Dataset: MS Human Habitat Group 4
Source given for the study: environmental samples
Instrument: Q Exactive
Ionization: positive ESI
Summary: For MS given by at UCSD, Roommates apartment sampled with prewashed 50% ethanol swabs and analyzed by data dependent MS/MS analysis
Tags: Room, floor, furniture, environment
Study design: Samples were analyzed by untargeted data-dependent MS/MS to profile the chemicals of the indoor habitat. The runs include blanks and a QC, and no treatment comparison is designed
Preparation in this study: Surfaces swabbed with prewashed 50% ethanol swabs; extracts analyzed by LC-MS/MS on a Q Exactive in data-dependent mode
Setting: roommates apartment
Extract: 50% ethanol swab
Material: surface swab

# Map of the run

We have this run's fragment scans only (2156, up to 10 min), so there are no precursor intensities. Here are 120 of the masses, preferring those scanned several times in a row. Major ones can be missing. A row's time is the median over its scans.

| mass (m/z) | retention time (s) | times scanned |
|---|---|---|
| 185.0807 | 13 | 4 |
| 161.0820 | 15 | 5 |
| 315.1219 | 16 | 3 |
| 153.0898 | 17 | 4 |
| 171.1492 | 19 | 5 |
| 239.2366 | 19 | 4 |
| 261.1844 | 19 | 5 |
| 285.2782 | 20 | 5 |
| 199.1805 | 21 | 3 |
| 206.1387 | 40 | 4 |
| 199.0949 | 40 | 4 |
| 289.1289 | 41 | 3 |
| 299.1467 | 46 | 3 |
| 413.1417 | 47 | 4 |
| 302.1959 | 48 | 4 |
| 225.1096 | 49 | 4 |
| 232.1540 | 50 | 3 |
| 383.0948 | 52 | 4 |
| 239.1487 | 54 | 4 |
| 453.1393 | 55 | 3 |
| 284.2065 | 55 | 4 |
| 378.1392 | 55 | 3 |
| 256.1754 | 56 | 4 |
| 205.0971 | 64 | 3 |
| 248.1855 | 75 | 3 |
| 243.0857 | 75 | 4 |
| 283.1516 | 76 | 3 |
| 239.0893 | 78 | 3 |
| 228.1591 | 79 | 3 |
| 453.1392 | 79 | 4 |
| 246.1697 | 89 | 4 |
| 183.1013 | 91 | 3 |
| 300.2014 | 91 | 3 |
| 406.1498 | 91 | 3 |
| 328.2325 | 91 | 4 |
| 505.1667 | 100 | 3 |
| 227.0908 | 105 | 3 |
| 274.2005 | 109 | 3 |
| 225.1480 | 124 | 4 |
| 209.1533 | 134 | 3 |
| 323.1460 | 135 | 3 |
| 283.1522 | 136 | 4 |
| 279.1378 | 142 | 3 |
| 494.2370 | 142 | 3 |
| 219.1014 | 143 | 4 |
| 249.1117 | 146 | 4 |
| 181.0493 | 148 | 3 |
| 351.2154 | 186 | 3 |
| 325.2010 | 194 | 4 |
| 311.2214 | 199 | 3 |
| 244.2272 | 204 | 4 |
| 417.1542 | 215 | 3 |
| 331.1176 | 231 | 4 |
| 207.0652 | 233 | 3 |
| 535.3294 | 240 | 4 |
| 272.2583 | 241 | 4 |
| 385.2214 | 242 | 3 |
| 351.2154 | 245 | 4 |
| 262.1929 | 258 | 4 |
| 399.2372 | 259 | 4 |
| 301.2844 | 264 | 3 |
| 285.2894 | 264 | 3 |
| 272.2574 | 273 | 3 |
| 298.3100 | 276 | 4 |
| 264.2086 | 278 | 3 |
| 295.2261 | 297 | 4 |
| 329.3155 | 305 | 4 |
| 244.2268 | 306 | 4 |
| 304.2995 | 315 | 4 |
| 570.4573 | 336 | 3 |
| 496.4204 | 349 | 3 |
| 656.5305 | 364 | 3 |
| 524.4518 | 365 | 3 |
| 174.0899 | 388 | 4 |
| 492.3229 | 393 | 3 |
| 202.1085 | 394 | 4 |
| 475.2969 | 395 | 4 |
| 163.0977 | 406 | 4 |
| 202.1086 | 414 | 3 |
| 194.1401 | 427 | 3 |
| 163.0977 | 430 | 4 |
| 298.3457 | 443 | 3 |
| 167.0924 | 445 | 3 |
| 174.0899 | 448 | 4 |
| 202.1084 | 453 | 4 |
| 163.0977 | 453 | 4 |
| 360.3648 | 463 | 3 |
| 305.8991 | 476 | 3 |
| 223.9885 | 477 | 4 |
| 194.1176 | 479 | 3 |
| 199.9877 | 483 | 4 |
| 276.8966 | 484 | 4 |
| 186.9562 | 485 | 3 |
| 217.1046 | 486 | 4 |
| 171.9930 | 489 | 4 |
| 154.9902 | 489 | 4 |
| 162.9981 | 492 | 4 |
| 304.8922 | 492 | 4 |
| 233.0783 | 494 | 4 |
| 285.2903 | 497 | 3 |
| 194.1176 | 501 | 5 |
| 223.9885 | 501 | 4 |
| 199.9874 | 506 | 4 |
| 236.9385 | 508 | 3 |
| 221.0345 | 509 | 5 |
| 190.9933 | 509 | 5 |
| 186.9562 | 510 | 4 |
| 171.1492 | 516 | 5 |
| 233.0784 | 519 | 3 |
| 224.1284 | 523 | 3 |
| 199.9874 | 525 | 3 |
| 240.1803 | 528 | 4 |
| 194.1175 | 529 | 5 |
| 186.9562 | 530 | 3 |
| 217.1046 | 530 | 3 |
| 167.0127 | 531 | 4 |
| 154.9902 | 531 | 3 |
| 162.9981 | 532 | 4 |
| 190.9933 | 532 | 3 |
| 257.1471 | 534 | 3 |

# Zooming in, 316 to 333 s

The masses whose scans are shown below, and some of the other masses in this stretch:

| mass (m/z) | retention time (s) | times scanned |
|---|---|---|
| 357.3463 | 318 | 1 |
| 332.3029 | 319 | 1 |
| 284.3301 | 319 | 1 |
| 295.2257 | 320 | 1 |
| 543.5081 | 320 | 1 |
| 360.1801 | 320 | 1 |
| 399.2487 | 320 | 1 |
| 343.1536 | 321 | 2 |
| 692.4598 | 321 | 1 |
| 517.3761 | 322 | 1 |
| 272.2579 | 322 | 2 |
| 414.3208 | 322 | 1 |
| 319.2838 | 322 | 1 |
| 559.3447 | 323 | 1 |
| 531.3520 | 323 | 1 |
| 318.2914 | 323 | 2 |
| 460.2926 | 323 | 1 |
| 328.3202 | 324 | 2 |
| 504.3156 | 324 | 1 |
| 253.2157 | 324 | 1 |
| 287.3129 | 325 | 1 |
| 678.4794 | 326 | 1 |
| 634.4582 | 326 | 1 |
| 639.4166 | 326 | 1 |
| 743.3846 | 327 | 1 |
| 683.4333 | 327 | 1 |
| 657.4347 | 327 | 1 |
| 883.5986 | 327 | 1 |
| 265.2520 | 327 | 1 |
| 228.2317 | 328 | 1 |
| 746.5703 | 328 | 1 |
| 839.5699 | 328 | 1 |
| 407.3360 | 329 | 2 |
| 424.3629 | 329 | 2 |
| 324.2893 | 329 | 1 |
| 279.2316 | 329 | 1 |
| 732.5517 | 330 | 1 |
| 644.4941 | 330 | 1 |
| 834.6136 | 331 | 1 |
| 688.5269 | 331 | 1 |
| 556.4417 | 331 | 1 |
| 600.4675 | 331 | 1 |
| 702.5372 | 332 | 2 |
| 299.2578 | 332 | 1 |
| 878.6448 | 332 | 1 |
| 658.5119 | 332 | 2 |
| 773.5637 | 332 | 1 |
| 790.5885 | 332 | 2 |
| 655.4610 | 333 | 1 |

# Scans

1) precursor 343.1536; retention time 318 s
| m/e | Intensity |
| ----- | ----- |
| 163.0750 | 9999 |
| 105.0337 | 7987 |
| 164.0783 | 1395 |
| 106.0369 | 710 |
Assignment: [M+H]+ of C20H22O5; best candidate, uncertain: Di(propylene glycol) dibenzoate, CC(COCC(C)OC(=O)c1ccccc1)OC(=O)c1ccccc1. Class: Benzene and substituted derivatives.
Chance of each structure for C20H22O5 [M+H]+:
Di(propylene glycol) dibenzoate, CC(COCC(C)OC(=O)c1ccccc1)OC(=O)c1ccccc1 (61%)
2-(2-benzoyloxypropoxy)propyl benzoate, CC(COC(=O)c1ccccc1)OCC(C)OC(=O)c1ccccc1 (11%)
3-(3-benzoyloxypropoxy)propyl benzoate, O=C(OCCCOCCCOC(=O)c1ccccc1)c1ccccc1 (10%)
2-(1-benzoyloxypropan-2-yloxy)propyl benzoate, CC(COC(=O)c1ccccc1)OC(C)COC(=O)c1ccccc1 (9%)
not listed (9%)
Fragment ions:
163.0750 C10H11O2+ (C10H12O3 lost)
105.0337 C7H5O+

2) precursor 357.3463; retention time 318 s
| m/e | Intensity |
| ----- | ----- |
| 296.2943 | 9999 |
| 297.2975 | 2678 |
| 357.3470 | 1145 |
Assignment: [M+H]+ of C21H44N2O2; a weak lead is 3-(hexadecanoylamino)-N,N-dimethylpropan-1-amine oxide, CCCCCCCCCCCCCCCC(=O)NCCC[N+](C)(C)[O-] or something close to it. Class: Fatty Acyls.
Fragment ions:
357.3470 precursor
296.2943 C19H38NO+ (C2H7NO lost)

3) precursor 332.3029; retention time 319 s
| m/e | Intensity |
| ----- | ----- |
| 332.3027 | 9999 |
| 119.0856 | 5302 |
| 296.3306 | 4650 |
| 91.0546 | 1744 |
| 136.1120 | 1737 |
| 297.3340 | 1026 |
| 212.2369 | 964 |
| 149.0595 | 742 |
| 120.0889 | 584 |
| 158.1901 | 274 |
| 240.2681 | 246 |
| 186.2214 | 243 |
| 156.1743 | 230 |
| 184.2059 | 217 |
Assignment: By mass alone: 158.1901 C10H24N+, 119.0856 C9H11+, 91.0546 C7H7+. Often a marker: 91.0546 (benzyl or tropylium); isomers are possible.

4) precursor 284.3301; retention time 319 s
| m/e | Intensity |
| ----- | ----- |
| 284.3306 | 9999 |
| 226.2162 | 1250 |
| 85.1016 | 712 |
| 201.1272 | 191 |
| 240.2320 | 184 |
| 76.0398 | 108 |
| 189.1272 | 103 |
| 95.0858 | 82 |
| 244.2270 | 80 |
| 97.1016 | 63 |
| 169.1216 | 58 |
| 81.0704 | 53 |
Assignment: Ion formula probably C19H42N+. This scan alone may not settle the call.

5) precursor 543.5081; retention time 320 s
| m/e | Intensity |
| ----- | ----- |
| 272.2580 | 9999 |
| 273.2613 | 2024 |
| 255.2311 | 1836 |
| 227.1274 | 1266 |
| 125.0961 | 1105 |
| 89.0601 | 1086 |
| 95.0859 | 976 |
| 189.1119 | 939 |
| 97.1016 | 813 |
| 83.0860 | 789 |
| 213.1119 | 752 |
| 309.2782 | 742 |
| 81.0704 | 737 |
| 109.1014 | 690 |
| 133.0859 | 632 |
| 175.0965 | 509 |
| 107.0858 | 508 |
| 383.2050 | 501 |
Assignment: C32H67N2O4+; most likely C16H33NO2 as [2M+H]+. No structure assigned. This ion alone may not settle the call.
Fragment ions:
272.2580 C16H34NO2+
255.2311 C16H31O2+
227.1274 C12H19O4+
213.1119 C11H17O4+
189.1119 C9H17O4+
175.0965 C8H15O4+
109.1014 C8H13+
107.0858 C8H11+
97.1016 C7H13+
95.0859 C7H11+
83.0860 C6H11+
81.0704 C6H9+

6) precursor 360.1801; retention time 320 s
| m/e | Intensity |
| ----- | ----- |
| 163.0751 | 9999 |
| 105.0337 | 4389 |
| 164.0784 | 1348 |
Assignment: Elutes with scan 1, and the two masses fit one molecule, C20H22O5, as [M+H]+ there and [M+NH4]+ here. [M+NH4]+ of C20H22O5; best candidate, uncertain: Di(propylene glycol) dibenzoate, CC(COCC(C)OC(=O)c1ccccc1)OC(=O)c1ccccc1. Class: Benzene and substituted derivatives.
Chance of each structure for C20H22O5 [M+NH4]+:
Di(propylene glycol) dibenzoate, CC(COCC(C)OC(=O)c1ccccc1)OC(=O)c1ccccc1 (63%)
2-(2-benzoyloxypropoxy)propyl benzoate, CC(COC(=O)c1ccccc1)OCC(C)OC(=O)c1ccccc1 (14%)
2-(1-benzoyloxypropan-2-yloxy)propyl benzoate, CC(COC(=O)c1ccccc1)OC(C)COC(=O)c1ccccc1 (6%)
3-(3-benzoyloxypropoxy)propyl benzoate, O=C(OCCCOCCCOC(=O)c1ccccc1)c1ccccc1 (4%)
not listed (13%)
Fragment ions:
163.0751 C10H11O2+ (C10H15NO3 lost)
105.0337 C7H5O+

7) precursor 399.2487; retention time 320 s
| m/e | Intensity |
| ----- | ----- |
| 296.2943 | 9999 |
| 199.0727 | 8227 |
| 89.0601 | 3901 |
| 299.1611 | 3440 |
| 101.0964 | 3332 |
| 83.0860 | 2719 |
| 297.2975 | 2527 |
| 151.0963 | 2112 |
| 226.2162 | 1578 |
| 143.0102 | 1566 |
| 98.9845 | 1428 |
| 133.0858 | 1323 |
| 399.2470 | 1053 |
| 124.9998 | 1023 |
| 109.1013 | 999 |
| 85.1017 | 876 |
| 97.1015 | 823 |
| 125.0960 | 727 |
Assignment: The ion is C18H40O7P+. Class: Organic phosphoric acids and derivatives. This scan alone may not settle the call.
Fragment ions:
399.2470 precursor
299.1611 C12H28O6P+ (C6H12O lost)
199.0727 C6H16O5P+
151.0963 C6H15O4+
143.0102 C2H8O5P+
133.0858 C6H13O3+
124.9998 C2H6O4P+
109.1013 C8H13+
101.0964 C6H13O+
98.9845 H4O4P+
97.1015 C7H13+
89.0601 C4H9O2+
85.1017 C6H13+
83.0860 C6H11+

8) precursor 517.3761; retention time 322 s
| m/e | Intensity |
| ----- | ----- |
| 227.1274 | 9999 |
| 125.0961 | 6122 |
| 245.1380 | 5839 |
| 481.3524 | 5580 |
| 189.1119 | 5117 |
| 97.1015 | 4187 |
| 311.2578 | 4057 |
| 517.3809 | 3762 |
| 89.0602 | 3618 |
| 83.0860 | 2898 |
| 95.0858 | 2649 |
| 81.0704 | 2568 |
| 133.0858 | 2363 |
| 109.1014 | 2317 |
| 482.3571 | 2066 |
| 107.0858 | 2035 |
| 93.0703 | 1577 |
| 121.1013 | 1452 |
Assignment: By mass alone: 133.0858 C6H13O3+, 121.1013 C9H13+, 109.1014 C8H13+, 107.0858 C8H11+, 97.1015 C7H13+, 95.0858 C7H11+, 93.0703 C7H9+, 89.0602 C4H9O2+, 83.0860 C6H11+, 81.0704 C6H9+. Often a marker: 133.0858 (polyethylene glycol unit), 89.0602 (polyethylene glycol unit); isomers are possible.

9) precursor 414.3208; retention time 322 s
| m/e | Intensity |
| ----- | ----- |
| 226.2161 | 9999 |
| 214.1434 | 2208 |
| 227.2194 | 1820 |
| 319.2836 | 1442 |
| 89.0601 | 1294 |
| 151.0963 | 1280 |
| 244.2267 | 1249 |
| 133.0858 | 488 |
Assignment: C23H44NO5+; most likely C23H43NO5 as [M+H]+. No structure assigned. Class: Fatty Acyls.
Chance of each structure for C23H43NO5 [M+H]+:
CCCCCCCCCCCC(=O)NCCOC(=O)CCCCCCCC(=O)O (in silico) (13%)
not listed (87%)
Fragment ions:
319.2836 C18H39O4+ (C5H5NO lost)
244.2267 C14H30NO2+ (C9H14O3 lost)
226.2161 C14H28NO+ (C9H16O4 lost)
214.1434 C11H20NO3+
151.0963 C6H15O4+

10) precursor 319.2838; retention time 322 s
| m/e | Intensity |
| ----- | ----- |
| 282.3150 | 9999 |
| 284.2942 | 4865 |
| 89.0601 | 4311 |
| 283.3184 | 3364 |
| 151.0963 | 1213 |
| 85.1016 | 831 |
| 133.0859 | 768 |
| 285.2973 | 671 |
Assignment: C18H39O4+; most likely C18H38O4 as [M+H]+. No structure assigned. Much of the strong signal is not assigned to this ion.

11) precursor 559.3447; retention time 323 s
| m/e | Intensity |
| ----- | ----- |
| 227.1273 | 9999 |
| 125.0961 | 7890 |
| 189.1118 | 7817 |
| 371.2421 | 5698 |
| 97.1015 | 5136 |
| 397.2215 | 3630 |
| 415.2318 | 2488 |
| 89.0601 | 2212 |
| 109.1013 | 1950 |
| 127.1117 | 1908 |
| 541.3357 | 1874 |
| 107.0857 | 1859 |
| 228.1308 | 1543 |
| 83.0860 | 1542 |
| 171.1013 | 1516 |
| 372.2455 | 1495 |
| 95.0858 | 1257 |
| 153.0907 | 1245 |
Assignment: Ion formula probably C29H51O10+.
Fragment ions:
541.3357 C29H49O9+ (H2O lost)
415.2318 C21H35O8+ (C8H16O2 lost)
397.2215 C21H33O7+ (C8H18O3 lost)
371.2421 C20H35O6+ (C9H16O4 lost)
227.1273 C12H19O4+
189.1118 C9H17O4+
171.1013 C9H15O3+
153.0907 C9H13O2+
127.1117 C8H15O+
109.1013 C8H13+
107.0857 C8H11+
97.1015 C7H13+
95.0858 C7H11+
89.0601 C4H9O2+
83.0860 C6H11+

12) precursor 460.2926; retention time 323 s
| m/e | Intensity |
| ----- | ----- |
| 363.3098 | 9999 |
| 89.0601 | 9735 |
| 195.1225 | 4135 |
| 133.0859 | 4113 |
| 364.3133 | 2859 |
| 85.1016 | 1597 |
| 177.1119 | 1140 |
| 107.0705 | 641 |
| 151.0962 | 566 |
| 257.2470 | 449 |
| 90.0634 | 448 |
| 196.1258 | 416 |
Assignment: [M+NH4]+ of C20H42O8S; a weak lead is CCCCCCCCCCCCOCCOCCOCCOCCOS(=O)(=O)O or something close to it. Class: Organic sulfuric acids and derivatives. This scan alone may not settle the call.
Fragment ions:
363.3098 C20H43O5+ (H3NO3S lost)
257.2470 C16H33O2+
195.1225 C8H19O5+
177.1119 C8H17O4+
151.0962 C6H15O4+
133.0859 C6H13O3+
107.0705 C4H11O3+
89.0601 C4H9O2+
85.1016 C6H13+

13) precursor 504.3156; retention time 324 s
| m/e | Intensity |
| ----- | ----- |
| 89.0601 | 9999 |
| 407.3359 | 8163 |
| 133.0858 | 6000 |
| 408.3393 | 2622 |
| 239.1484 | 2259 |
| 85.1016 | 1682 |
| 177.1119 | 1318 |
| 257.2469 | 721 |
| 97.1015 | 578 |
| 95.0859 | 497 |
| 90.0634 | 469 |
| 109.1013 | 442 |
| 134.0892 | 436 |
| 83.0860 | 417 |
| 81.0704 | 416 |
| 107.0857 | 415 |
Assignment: By mass alone: 133.0858 C6H13O3+, 97.1015 C7H13+, 89.0601 C4H9O2+, 85.1016 C6H13+. Often a marker: 133.0858 (polyethylene glycol unit), 89.0601 (polyethylene glycol unit); isomers are possible.

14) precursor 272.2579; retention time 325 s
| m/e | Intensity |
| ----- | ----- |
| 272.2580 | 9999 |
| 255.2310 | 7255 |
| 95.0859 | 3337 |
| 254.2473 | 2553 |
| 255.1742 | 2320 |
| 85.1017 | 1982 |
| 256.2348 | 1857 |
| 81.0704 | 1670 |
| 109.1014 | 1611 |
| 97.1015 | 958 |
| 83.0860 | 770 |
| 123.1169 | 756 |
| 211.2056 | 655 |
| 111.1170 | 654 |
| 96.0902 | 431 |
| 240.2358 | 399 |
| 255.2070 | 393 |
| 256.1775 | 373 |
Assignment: Elutes with scan 5, and the two masses fit one molecule, C16H33NO2, as [2M+H]+ there and [M+H]+ here. [M+H]+ of C16H33NO2; a weak lead is Myristoyl Ethanolamide, CCCCCCCCCCCCCC(=O)NCCO or something close to it. Class: Organonitrogen compounds.
Fragment ions:
272.2580 precursor
255.2310 C16H31O2+ (NH3 lost)
254.2473 C16H32NO+ (H2O lost)
211.2056 C14H27O+ (C2H7NO lost)
123.1169 C9H15+
111.1170 C8H15+ (C8H19NO2 lost)
109.1014 C8H13+
97.1015 C7H13+ (C9H21NO2 lost)
95.0859 C7H11+
85.1017 C6H13+ (C10H21NO2 lost)
83.0860 C6H11+ (C10H23NO2 lost)
81.0704 C6H9+

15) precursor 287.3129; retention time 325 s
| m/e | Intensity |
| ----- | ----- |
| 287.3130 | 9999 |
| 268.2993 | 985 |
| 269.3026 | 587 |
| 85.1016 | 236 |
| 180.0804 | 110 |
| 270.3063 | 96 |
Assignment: Mass differences fit H2O to 269.3026. By mass alone: 85.1016 C6H13+.

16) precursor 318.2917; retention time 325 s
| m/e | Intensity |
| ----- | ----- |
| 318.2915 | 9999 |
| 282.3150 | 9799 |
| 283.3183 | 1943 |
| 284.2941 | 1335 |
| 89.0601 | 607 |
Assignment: Ranked ion formulas (unconfirmed): C19H41ClN+, score 0.13. Mass differences fit HCl to 282.3150. By mass alone: 89.0601 C4H9O2+.

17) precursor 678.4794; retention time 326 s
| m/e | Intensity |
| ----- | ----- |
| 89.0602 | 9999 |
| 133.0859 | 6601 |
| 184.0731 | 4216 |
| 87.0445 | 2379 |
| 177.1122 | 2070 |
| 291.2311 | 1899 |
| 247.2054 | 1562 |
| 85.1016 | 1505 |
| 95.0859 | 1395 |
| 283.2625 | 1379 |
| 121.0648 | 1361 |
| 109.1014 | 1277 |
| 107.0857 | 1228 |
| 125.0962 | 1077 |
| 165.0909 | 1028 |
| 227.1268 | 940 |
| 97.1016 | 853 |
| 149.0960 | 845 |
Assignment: By mass alone: 149.0960 C10H13O+, 133.0859 C6H13O3+, 121.0648 C8H9O+, 109.1014 C8H13+, 107.0857 C8H11+, 97.1016 C7H13+, 95.0859 C7H11+, 89.0602 C4H9O2+, 87.0445 C4H7O2+, 85.1016 C6H13+. Often a marker: 133.0859 (polyethylene glycol unit), 89.0602 (polyethylene glycol unit); isomers are possible.

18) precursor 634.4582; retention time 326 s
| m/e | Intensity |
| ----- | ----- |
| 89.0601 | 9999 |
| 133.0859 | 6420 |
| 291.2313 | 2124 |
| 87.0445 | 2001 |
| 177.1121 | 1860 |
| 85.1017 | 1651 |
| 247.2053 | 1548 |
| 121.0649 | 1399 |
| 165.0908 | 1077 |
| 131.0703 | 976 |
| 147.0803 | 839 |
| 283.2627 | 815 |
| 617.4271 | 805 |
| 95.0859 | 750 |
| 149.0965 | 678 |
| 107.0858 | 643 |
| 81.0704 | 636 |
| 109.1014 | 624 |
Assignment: By mass alone: 149.0965 C10H13O+, 133.0859 C6H13O3+, 131.0703 C6H11O3+, 121.0649 C8H9O+, 109.1014 C8H13+, 107.0858 C8H11+, 95.0859 C7H11+, 89.0601 C4H9O2+, 87.0445 C4H7O2+, 85.1017 C6H13+, 81.0704 C6H9+. Often a marker: 133.0859 (polyethylene glycol unit), 89.0601 (polyethylene glycol unit); isomers are possible.

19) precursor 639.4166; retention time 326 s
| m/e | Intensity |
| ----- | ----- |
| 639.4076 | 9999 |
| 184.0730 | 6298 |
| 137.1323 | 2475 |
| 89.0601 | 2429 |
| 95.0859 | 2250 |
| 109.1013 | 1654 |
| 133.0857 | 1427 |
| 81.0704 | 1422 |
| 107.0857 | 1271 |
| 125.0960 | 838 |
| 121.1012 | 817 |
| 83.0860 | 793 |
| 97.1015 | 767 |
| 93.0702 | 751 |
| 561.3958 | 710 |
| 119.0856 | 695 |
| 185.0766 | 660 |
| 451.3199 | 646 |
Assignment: By mass alone: 137.1323 C10H17+, 133.0857 C6H13O3+, 121.1012 C9H13+, 119.0856 C9H11+, 109.1013 C8H13+, 107.0857 C8H11+, 97.1015 C7H13+, 95.0859 C7H11+, 93.0702 C7H9+, 89.0601 C4H9O2+, 83.0860 C6H11+, 81.0704 C6H9+. Often a marker: 133.0857 (polyethylene glycol unit), 89.0601 (polyethylene glycol unit); isomers are possible.

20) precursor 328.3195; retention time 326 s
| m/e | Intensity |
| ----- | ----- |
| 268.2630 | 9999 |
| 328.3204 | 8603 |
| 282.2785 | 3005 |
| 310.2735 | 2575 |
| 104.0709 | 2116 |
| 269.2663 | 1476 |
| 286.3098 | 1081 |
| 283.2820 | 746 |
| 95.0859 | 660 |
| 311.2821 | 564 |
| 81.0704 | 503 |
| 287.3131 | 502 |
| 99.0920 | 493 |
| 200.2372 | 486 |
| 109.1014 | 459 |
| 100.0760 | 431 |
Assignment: C20H42NO2+; most likely C20H41NO2 as [M+H]+. No structure assigned.
Fragment ions:
328.3204 precursor
286.3098 C18H40NO+ (C2H2O lost)
282.2785 C18H36NO+ (C2H6O lost)
268.2630 C17H34NO+ (C3H8O lost)
200.2372 C13H30N+ (C7H12O2 lost)
109.1014 C8H13+
104.0709 C4H10NO2+
100.0760 C5H10NO+
95.0859 C7H11+
81.0704 C6H9+

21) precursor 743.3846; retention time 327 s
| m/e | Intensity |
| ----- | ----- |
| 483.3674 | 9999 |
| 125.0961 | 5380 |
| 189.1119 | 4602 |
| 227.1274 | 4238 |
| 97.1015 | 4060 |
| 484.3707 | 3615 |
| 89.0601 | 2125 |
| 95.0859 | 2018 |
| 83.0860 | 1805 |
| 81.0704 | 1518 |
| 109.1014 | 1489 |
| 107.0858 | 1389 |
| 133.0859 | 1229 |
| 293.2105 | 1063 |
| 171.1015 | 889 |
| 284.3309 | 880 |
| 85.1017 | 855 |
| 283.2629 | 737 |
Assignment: Ranked ion formulas (unconfirmed): C37H59O15+, score 0.70. Top candidate: [M+H]+ of C37H58O15. Assuming C37H59O15+: peaks explained: 483.3674 C28H51O6+, 293.2105 C18H29O3+, 283.2629 C18H35O2+, 227.1274 C12H19O4+, 189.1119 C9H17O4+, 171.1015 C9H15O3+, 133.0859 C6H13O3+, 109.1014 C8H13+, 107.0858 C8H11+, 97.1015 C7H13+, 95.0859 C7H11+, 89.0601 C4H9O2+, 85.1017 C6H13+, 83.0860 C6H11+, 81.0704 C6H9+.

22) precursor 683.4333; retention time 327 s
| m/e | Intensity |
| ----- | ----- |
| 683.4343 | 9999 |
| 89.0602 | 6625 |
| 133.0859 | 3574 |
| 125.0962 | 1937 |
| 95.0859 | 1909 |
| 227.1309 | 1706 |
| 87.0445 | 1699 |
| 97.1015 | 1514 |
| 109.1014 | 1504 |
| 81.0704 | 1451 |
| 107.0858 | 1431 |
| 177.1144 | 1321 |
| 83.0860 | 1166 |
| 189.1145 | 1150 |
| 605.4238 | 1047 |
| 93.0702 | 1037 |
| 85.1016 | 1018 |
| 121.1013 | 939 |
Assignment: [M+Na]+ of C35H64O11; a weak lead is CCCCCCCCCc1ccc(OCCOCCOCCOCCOCCOCCOCCOCCOCCOCCO)cc1 or something close to it. This ion alone may not settle the call.
Fragment ions:
683.4343 precursor
133.0859 C6H13O3+
121.1013 C9H13+
109.1014 C8H13+
107.0858 C8H11+
97.1015 C7H13+
95.0859 C7H11+
93.0702 C7H9+
89.0602 C4H9O2+
87.0445 C4H7O2+
85.1016 C6H13+
83.0860 C6H11+
81.0704 C6H9+

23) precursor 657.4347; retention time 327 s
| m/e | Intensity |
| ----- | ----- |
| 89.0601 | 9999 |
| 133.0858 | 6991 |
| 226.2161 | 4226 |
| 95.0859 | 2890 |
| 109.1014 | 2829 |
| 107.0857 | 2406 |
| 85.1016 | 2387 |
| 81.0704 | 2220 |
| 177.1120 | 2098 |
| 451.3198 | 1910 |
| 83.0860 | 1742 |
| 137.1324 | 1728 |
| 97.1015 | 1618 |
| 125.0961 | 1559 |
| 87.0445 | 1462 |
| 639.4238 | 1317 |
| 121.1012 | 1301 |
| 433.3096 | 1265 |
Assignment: Ranked ion formulas (unconfirmed): C31H67N2O8P2+, score 0.22. Mass differences fit H2O to 639.4238. By mass alone: 137.1324 C10H17+, 133.0858 C6H13O3+, 121.1012 C9H13+, 109.1014 C8H13+, 107.0857 C8H11+, 97.1015 C7H13+, 95.0859 C7H11+, 89.0601 C4H9O2+, 87.0445 C4H7O2+, 85.1016 C6H13+, 83.0860 C6H11+, 81.0704 C6H9+. Often a marker: 133.0858 (polyethylene glycol unit), 89.0601 (polyethylene glycol unit); isomers are possible.

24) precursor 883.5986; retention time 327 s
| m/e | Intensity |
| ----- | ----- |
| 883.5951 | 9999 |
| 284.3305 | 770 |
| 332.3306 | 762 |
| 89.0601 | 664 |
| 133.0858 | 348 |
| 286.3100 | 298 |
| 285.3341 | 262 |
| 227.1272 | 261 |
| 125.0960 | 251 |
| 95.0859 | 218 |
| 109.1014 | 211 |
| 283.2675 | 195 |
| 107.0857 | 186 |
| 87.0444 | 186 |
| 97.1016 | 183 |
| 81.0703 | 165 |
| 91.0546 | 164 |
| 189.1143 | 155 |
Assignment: Ion formula probably C43H88NaO16+. This ion alone may not settle the call.

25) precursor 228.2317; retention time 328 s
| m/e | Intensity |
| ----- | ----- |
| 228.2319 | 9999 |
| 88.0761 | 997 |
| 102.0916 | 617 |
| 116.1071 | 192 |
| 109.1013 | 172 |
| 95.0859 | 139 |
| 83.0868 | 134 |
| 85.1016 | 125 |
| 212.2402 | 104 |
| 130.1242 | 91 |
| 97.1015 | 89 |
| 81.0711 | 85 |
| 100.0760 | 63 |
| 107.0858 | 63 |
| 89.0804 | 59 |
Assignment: [M+H]+ of C14H29NO; probably Tetradecanamide, CCCCCCCCCCCCCC(N)=O or a near isomer. Class: Fatty Acyls.
Fragment ions:
228.2319 precursor
116.1071 C6H14NO+ (C8H16 lost)
109.1013 C8H13+
107.0858 C8H11+
102.0916 C5H12NO+ (C9H18 lost)
100.0760 C5H10NO+ (C9H20 lost)
97.1015 C7H13+ (C7H17NO lost)
95.0859 C7H11+
88.0761 C4H10NO+ (C10H20 lost)
85.1016 C6H13+ (C8H17NO lost)

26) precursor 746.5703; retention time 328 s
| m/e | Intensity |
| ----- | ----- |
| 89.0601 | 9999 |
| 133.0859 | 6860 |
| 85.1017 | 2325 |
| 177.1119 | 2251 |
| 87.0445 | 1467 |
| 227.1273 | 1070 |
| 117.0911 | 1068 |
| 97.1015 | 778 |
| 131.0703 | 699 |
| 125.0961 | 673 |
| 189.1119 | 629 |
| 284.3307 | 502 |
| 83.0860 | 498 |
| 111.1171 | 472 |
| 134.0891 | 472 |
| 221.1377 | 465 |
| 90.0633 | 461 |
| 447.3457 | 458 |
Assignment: By mass alone: 133.0859 C6H13O3+, 131.0703 C6H11O3+, 117.0911 C6H13O2+, 97.1015 C7H13+, 89.0601 C4H9O2+, 87.0445 C4H7O2+, 85.1017 C6H13+. Often a marker: 133.0859 (polyethylene glycol unit), 89.0601 (polyethylene glycol unit); isomers are possible.

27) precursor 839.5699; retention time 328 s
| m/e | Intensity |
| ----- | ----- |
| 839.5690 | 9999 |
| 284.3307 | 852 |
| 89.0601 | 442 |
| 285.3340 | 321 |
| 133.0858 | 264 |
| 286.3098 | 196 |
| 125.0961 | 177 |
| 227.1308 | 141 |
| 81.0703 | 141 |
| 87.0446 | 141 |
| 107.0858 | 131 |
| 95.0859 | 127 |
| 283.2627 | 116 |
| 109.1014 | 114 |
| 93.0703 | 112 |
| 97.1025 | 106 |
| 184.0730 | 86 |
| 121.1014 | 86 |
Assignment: C41H84NaO15+; most likely C41H84O15 as [M+Na]+. No structure assigned. Class: Organooxygen compounds. This ion alone may not settle the call.
Fragment ions:
839.5690 precursor
283.2627 C18H35O2+
133.0858 C6H13O3+
121.1014 C9H13+
109.1014 C8H13+
107.0858 C8H11+
95.0859 C7H11+
93.0703 C7H9+
89.0601 C4H9O2+
87.0446 C4H7O2+
81.0703 C6H9+

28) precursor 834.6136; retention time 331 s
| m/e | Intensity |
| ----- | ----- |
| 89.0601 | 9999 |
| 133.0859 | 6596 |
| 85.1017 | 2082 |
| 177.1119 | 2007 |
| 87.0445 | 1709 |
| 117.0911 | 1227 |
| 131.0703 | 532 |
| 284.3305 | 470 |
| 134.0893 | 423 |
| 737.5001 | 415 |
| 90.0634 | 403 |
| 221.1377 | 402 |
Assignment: Comes out with scan 27, and together they fit one molecule, C41H84O15, as [M+Na]+ there and [M+NH4]+ here. [M+NH4]+ of C41H84O15; a weak lead is CCCCCCCCCCCCCOCCOCCOCCOCCOCCOCCOCCOCCOCCOCCOCCOCCOCCOCCO or something close to it. Class: Organooxygen compounds.
Chance of each structure for C41H84O15 [M+NH4]+:
CCCCCCCCCCCCCOCCOCCOCCOCCOCCOCCOCCOCCOCCOCCOCCOCCOCCOCCO (37%)
CC(C)CCCCCCCCCCOCCOCCOCCOCCOCCOCCOCCOCCOCCOCCOCCOCCOCCOCCO (5%)
not listed (58%)
Fragment ions:
284.3305 C19H42N+
221.1377 C10H21O5+
177.1119 C8H17O4+
133.0859 C6H13O3+
131.0703 C6H11O3+
117.0911 C6H13O2+
89.0601 C4H9O2+
87.0445 C4H7O2+
85.1017 C6H13+

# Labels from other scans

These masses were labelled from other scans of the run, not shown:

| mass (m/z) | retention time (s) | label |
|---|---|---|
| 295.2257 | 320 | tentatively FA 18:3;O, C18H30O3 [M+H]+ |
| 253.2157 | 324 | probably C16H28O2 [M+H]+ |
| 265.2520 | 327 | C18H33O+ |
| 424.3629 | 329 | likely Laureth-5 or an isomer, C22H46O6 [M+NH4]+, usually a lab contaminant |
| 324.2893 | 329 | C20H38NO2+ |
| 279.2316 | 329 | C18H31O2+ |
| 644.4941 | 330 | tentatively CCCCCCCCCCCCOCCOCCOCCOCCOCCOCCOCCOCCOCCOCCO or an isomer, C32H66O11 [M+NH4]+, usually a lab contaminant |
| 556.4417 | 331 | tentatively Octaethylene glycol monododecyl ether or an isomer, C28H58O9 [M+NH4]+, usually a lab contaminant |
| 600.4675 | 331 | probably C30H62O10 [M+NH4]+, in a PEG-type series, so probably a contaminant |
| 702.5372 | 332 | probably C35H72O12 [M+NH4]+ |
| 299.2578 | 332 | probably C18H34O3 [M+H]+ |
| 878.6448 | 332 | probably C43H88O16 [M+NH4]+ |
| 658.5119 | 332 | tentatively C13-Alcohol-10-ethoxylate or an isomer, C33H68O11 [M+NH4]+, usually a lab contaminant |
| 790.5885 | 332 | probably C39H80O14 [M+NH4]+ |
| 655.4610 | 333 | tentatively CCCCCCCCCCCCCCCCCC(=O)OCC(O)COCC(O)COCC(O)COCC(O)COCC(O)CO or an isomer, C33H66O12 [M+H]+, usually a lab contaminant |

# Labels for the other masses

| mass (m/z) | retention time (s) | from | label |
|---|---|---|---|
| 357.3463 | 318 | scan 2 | tentatively 3-(hexadecanoylamino)-N,N-dimethylpropan-1-amine oxide or an isomer, C21H44N2O2 [M+H]+, usually a lab contaminant |
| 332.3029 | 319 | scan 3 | not assigned |
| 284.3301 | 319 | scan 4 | tentatively C19H42N+ |
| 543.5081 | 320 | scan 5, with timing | probably [2M+H]+ of the molecule that gives 272.2579 (tentatively Myristoyl Ethanolamide or an isomer) |
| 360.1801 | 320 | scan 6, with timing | probably [M+NH4]+ of the molecule that gives 343.1536 (tentatively Di(propylene glycol) dibenzoate), usually a lab contaminant |
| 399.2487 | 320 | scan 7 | probably C18H40O7P+ |
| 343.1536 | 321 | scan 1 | tentatively Di(propylene glycol) dibenzoate, C20H22O5 [M+H]+, usually a lab contaminant |
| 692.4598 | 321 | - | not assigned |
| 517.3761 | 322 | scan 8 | not assigned |
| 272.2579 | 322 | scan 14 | tentatively Myristoyl Ethanolamide or an isomer, C16H33NO2 [M+H]+ |
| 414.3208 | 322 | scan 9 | probably C23H43NO5 [M+H]+ |
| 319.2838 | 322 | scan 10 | probably C18H38O4 [M+H]+ (the spectrum may be mixed) |
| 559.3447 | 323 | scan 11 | tentatively C29H51O10+ |
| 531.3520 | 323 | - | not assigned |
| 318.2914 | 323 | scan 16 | not assigned |
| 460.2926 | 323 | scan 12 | tentatively CCCCCCCCCCCCOCCOCCOCCOCCOS(=O)(=O)O or an isomer, C20H42O8S [M+NH4]+, usually a lab contaminant |
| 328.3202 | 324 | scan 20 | probably C20H41NO2 [M+H]+ |
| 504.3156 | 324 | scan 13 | not assigned |
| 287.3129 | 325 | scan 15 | not assigned |
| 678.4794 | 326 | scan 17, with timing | probably [M+NH4]+ of the molecule that gives 683.4333 (C35H64O11), usually a lab contaminant |
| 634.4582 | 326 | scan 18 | not assigned |
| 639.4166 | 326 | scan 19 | not assigned |
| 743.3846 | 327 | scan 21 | not assigned |
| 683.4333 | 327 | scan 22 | tentatively CCCCCCCCCc1ccc(OCCOCCOCCOCCOCCOCCOCCOCCOCCOCCO)cc1 or an isomer, C35H64O11 [M+Na]+, usually a lab contaminant |
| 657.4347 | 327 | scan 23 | not assigned |
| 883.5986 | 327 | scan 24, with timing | probably [M+Na]+ of the molecule that gives 878.6448 (C43H88O16) |
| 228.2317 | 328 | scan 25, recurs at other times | likely Tetradecanamide or an isomer, C14H29NO [M+H]+, usually a lab contaminant (perhaps background, or a peak's tail) |
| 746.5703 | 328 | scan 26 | not assigned |
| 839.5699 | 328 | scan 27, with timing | probably [M+Na]+ of the molecule that gives 834.6136 (C41H84O15), usually a lab contaminant |
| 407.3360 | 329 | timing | probably [M+H]+ of the molecule that gives 424.3629 (likely Laureth-5 or an isomer), usually a lab contaminant |
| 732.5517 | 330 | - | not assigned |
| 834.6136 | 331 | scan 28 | tentatively CCCCCCCCCCCCCOCCOCCOCCOCCOCCOCCOCCOCCOCCOCCOCCOCCOCCOCCO or an isomer, C41H84O15 [M+NH4]+, usually a lab contaminant |
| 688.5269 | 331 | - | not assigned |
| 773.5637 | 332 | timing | probably [M+H]+ of the molecule that gives 790.5885 (C39H80O14) |

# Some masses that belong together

- At 321 s, 2 masses probably come from one molecule, tentatively Di(propylene glycol) dibenzoate (C20H22O5), usually a lab contaminant: 343.1536 [M+H]+ and 360.1801 [M+NH4]+.
- At 322 s, 2 masses probably come from one molecule, tentatively Myristoyl Ethanolamide or an isomer (C16H33NO2): 272.2579 [M+H]+ and 543.5081 [2M+H]+.
- At 327 s, 2 masses probably come from one molecule, tentatively CCCCCCCCCc1ccc(OCCOCCOCCOCCOCCOCCOCCOCCOCCOCCO)cc1 or an isomer (C35H64O11), usually a lab contaminant: 683.4333 [M+Na]+ and 678.4794 [M+NH4]+.
- At 329 s, 2 masses probably come from one molecule, likely Laureth-5 or an isomer (C22H46O6), usually a lab contaminant: 424.3629 [M+NH4]+ and 407.3360 [M+H]+.
- At 331 s, 2 masses probably come from one molecule, tentatively CCCCCCCCCCCCCOCCOCCOCCOCCOCCOCCOCCOCCOCCOCCOCCOCCOCCOCCO or an isomer (C41H84O15), usually a lab contaminant: 834.6136 [M+NH4]+ and 839.5699 [M+Na]+.
- At 332 s, 2 masses probably come from one molecule, C43H88O16: 878.6448 [M+NH4]+ and 883.5986 [M+Na]+.
- At 332 s, 2 masses probably come from one molecule, C39H80O14: 790.5885 [M+NH4]+ and 773.5637 [M+H]+.